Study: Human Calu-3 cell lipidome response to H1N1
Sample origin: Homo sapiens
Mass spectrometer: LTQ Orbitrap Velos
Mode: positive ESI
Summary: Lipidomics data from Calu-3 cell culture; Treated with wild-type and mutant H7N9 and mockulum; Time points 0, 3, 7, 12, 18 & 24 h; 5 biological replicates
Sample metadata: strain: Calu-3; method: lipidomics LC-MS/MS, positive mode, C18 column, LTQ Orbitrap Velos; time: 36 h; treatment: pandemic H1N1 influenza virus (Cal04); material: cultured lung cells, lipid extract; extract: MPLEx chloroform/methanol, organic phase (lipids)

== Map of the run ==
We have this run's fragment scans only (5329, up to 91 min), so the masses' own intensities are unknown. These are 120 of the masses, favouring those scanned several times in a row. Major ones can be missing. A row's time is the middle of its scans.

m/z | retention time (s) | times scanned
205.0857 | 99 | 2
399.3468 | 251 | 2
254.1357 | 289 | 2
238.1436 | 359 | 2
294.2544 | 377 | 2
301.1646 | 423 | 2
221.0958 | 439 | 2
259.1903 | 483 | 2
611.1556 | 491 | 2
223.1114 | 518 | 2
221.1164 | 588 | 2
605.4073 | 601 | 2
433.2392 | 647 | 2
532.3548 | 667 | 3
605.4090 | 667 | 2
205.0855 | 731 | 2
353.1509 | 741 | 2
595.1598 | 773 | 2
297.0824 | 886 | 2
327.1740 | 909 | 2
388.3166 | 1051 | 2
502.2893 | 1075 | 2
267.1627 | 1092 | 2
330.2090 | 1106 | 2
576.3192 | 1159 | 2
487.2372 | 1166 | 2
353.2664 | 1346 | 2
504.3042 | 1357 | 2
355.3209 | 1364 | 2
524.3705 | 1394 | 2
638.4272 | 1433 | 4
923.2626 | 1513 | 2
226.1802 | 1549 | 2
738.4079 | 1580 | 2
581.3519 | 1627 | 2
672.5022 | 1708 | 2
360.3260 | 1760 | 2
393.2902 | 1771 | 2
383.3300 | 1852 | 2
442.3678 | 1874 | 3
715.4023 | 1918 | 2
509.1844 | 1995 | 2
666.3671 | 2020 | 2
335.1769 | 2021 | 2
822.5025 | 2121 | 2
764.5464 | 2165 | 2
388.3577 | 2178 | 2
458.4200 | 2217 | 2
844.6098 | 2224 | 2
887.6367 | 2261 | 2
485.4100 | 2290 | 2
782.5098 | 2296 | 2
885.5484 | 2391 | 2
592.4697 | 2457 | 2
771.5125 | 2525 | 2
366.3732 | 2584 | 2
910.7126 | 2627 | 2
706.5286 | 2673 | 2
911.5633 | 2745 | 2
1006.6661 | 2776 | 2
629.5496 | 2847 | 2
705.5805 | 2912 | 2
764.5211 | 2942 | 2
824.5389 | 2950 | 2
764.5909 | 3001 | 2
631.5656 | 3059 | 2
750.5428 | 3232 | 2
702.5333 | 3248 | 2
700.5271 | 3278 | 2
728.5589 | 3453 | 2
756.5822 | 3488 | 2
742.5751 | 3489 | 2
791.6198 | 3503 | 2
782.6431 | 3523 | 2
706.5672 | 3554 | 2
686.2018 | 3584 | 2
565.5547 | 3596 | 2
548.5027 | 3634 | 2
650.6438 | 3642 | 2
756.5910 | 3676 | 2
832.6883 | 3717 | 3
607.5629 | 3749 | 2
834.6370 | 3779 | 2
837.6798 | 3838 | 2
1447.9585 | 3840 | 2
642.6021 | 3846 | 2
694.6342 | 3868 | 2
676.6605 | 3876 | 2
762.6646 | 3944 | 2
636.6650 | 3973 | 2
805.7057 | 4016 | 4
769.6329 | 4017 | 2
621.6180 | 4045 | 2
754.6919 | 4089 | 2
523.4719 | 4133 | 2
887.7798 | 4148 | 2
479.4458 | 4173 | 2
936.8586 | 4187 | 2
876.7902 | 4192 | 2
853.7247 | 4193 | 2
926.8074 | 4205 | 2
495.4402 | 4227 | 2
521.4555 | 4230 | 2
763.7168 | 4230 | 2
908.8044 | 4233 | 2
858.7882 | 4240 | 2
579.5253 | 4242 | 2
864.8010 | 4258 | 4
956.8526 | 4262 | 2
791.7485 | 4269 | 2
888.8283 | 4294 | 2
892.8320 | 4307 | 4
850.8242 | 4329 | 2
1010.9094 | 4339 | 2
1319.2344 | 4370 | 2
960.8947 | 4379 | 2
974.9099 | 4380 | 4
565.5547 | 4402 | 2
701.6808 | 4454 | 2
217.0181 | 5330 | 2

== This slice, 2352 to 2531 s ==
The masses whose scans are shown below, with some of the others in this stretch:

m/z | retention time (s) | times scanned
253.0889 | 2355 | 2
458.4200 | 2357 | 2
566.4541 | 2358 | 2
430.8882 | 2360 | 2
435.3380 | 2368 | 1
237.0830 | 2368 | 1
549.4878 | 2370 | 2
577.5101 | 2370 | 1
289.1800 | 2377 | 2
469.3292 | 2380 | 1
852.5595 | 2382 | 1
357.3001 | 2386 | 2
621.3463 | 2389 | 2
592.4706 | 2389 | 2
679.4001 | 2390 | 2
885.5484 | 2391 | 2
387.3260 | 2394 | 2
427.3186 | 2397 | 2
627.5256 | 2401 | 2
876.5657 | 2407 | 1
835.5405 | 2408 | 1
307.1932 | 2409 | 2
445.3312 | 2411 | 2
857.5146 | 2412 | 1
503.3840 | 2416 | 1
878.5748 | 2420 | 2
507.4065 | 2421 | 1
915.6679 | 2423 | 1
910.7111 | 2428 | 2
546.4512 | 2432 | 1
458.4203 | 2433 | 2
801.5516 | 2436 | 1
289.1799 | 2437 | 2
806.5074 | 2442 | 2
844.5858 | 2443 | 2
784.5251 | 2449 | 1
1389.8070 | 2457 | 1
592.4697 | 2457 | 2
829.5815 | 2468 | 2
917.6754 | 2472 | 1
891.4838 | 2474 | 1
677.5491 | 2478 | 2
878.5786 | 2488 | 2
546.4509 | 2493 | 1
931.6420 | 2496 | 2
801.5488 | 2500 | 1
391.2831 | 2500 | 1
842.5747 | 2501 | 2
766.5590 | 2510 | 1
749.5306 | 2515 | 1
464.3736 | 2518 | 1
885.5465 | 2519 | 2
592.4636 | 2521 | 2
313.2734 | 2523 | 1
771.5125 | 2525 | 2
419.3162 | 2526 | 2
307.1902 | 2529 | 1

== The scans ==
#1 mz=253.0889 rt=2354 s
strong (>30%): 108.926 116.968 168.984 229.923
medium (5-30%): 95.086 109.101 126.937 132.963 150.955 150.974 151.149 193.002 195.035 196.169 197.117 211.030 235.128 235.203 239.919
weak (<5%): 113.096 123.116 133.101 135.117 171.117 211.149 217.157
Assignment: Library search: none. No confident formula. Small ions: 109.101 C8H13+, 95.086 C7H11+.

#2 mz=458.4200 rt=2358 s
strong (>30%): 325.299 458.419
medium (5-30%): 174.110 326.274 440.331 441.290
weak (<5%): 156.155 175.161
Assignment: C27H56NO4+; most likely C27H55NO4 as [M+H]+. No structure assigned. This scan alone may not settle the call. Confidence 0.88.

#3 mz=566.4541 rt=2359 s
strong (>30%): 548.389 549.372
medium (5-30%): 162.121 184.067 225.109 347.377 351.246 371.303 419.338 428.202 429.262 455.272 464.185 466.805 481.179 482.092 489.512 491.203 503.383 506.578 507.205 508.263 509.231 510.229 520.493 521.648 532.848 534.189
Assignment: Composition C30H65NO6P+; not identified further. This scan alone may not settle the call. Some main peaks are unassigned, so the spectrum may be mixed.

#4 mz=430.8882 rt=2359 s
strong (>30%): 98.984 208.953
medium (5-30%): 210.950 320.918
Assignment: Likely inorganic or metal-containing ion. Confidence 0.80.

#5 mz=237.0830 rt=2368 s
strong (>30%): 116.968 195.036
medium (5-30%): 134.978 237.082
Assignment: Likely inorganic or metal-containing ion. Confidence 0.93.

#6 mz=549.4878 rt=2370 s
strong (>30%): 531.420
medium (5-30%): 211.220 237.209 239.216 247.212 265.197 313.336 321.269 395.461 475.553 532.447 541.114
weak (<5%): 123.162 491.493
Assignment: Composition C35H65O4+; not identified further. This scan alone may not settle the call.

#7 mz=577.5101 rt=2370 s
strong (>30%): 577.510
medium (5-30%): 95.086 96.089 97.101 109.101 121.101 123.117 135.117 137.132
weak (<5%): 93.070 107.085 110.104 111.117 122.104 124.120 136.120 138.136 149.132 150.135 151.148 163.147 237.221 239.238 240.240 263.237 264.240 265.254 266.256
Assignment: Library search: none. No confident formula. Small ions: 151.148 C11H19+, 149.132 C11H17+, 137.132 C10H17+, 135.117 C10H15+, 123.117 C9H15+, 121.101 C9H13+, 111.117 C8H15+, 109.101 C8H13+, 107.085 C8H11+, 97.101 C7H13+, 95.086 C7H11+, 93.070 C7H9+.

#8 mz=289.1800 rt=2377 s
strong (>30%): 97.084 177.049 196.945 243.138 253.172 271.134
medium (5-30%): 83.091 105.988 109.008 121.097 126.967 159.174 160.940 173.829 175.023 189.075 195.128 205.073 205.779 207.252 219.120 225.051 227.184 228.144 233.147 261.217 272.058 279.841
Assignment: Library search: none. No confident formula. Neutral losses: C2H6O to 243.138.

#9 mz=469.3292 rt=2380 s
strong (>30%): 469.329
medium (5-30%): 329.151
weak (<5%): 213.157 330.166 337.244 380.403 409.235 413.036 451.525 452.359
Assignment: Composition C28H46NaO4+; not identified further. This scan alone may not settle the call.

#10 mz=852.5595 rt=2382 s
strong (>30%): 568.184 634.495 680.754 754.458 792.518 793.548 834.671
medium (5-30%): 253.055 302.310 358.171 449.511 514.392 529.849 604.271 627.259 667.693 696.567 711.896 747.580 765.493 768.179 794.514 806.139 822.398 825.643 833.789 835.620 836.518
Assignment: Best ion formula, uncertain: C48H79NNaO10+. This ion alone may not settle the call. Confidence 0.52.
Peak assignments: 253.055 = C8H13O9+ | 358.171 = C13H28NO10+ | 696.567 = C46H75NNaO2+ loss of C2H4O8 | 747.580 = C45H79O8+ loss of C3NNaO2 | 754.458 = C42H67NaO10+• | 792.518 = C46H73NaO9+• | 794.514 = C45H73NNaO9+ loss of C3H6O

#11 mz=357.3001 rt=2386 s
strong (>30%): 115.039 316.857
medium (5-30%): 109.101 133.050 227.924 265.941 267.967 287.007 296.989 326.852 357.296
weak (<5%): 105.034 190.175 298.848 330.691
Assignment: Best ion formula, uncertain: C21H41O4+. Some main peaks are unassigned, so the spectrum may be mixed.

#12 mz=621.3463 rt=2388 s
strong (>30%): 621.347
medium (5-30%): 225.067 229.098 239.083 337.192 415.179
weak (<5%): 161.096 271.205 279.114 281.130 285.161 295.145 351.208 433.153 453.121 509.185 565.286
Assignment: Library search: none. Ranked ion formulas (unconfirmed): C34H55O6P2+, score 0.44.

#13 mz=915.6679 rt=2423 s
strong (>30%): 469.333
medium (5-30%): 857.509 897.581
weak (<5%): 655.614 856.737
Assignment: Best ion formula, uncertain: C56H92NaO8+. Confidence 0.53.
Peak assignments: 469.333 = C30H45O4+

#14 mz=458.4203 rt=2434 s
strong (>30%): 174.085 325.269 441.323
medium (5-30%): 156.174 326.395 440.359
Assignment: Composition C27H56NO4+; not identified further. This scan alone may not settle the call. Some main peaks are unassigned, so the spectrum may be mixed.

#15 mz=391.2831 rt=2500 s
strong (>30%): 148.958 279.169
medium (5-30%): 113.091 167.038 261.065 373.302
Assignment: Best ion formula, uncertain: C24H39O4+. This scan alone may not settle the call. Some main peaks are unassigned, so the spectrum may be mixed.

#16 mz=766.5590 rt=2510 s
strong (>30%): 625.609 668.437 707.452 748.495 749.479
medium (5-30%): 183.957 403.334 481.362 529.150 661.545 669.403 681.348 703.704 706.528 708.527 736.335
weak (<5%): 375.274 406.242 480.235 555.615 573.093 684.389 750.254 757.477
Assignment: Best ion formula, uncertain: C40H81NO10P+. Some main peaks are unassigned, so the spectrum may be mixed.

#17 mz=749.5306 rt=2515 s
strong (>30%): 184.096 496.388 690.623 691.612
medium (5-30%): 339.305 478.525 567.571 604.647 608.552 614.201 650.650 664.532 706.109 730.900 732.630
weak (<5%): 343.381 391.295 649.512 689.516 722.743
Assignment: Best ion formula, uncertain: C40H78O10P+. This scan alone may not settle the call.

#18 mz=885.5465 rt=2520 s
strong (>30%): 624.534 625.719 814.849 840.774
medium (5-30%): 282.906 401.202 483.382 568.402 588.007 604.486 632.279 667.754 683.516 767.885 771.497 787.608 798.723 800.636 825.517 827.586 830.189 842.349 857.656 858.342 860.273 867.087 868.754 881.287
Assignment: Best ion formula, uncertain: C47H82O13P+. This ion alone may not settle the call.

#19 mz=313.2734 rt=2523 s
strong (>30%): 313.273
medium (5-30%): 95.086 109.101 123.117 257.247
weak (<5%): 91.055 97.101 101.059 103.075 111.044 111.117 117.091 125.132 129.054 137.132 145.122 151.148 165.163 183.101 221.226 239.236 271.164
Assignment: Likely the lipid MG 16:0 (C19H38O4, [M+H-H2O]+). Confidence 0.73.
Peak assignments: 91.055 = C7H7+ | 95.086 = C7H11+ | 97.101 = C7H13+ | 101.059 = C5H9O2+ | 103.075 = C5H11O2+ | 109.101 = C8H13+ | 111.044 = C6H7O2+ | 111.117 = C8H15+ | 117.091 = C6H13O2+ loss of C13H24O | 123.117 = C9H15+ loss of C10H22O3 | 125.132 = C9H17+ loss of C10H20O3 | 129.054 = C6H9O3+ loss of C13H28 | 137.132 = C10H17+ loss of C9H20O3 | 145.122 = C8H17O2+ loss of C11H20O | 151.148 = C11H19+ loss of C8H18O3 | 165.163 = C12H21+ loss of C7H16O3 | 221.226 = C16H29+ loss of C3H8O3 | 239.236 = C16H31O+ loss of C3H6O2 | 257.247 = C16H33O2+ loss of C3H4O | 313.273 = C19H37O3+ precursor

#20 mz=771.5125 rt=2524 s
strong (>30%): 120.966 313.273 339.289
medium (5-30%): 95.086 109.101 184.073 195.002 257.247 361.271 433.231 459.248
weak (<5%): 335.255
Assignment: Best ion formula, uncertain: C40H77NaO10P+.
Peak assignments: 95.086 = C7H11+ | 109.101 = C8H13+ | 195.002 = C3H9NaO6P+ | 257.247 = C16H33O2+ | 313.273 = C19H37O3+ | 335.255 = C19H36NaO3+ | 339.289 = C21H39O3+ | 361.271 = C21H38NaO3+ | 433.231 = C19H39NaO7P+ | 459.248 = C21H41NaO7P+

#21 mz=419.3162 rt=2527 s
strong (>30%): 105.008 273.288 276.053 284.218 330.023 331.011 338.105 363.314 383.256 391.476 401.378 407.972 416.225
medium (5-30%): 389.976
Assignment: Best ion formula, uncertain: C26H43O4+. This scan alone may not settle the call.

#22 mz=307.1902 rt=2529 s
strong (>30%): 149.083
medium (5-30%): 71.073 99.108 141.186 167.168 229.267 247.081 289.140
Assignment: Best ion formula, uncertain: C18H27O4+. This scan alone may not settle the call. Some main peaks are unassigned, so the spectrum may be mixed.

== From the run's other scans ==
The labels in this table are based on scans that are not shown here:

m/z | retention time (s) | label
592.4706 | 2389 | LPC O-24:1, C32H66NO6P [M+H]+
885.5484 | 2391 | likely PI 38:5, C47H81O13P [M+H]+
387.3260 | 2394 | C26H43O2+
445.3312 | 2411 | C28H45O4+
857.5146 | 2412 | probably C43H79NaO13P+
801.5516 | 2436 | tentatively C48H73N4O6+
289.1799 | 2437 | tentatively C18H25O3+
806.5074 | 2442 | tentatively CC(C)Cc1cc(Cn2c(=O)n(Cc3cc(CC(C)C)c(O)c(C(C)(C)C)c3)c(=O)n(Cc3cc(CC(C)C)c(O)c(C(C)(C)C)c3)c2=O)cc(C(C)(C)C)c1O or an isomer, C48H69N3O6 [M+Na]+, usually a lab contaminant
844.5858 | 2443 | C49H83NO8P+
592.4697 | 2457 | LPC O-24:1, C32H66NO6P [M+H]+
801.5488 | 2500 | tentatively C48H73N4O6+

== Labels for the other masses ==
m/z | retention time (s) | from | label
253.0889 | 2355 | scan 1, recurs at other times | unknown (perhaps background, or a peak's tail)
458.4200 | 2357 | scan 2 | probably C27H55NO4 [M+H]+
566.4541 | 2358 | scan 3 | probably C30H65NO6P+ (the spectrum may be mixed)
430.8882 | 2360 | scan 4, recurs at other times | probably an inorganic or metal-containing ion (perhaps background, or a peak's tail)
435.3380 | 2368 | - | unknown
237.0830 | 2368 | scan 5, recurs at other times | probably an inorganic or metal-containing ion (perhaps background, or a peak's tail)
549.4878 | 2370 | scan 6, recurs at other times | probably C35H65O4+ (perhaps background, or a peak's tail)
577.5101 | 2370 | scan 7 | unknown
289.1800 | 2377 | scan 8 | unknown
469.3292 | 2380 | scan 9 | probably C28H46NaO4+
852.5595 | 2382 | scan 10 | tentatively C48H79NNaO10+
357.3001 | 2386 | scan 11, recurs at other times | tentatively C21H41O4+ (the spectrum may be mixed) (perhaps background, or a peak's tail)
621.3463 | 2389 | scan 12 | unknown
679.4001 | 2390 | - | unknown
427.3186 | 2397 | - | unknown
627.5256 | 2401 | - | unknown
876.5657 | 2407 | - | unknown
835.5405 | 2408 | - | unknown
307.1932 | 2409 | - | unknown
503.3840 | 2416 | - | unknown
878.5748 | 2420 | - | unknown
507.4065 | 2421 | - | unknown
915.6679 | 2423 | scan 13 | tentatively C56H92NaO8+
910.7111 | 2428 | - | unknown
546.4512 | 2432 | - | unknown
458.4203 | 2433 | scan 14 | probably C27H56NO4+ (the spectrum may be mixed)
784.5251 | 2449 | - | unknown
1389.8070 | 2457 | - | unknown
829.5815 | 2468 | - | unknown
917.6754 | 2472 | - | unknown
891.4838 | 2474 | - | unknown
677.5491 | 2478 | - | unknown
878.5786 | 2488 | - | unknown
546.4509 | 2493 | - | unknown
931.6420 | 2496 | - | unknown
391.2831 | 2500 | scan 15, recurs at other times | tentatively C24H39O4+ (the spectrum may be mixed) (perhaps background, or a peak's tail)
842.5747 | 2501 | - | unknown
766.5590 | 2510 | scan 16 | tentatively C40H81NO10P+ (the spectrum may be mixed)
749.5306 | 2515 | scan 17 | tentatively C40H78O10P+
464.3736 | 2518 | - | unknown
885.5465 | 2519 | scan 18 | tentatively C47H82O13P+
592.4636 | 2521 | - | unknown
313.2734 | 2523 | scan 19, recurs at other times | likely MG 16:0, C19H38O4 [M+H-H2O]+ (perhaps background, or a peak's tail)
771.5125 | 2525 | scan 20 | tentatively C40H77NaO10P+
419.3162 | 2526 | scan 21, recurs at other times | tentatively C26H43O4+ (perhaps background, or a peak's tail)
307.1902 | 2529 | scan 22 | tentatively C18H27O4+ (the spectrum may be mixed)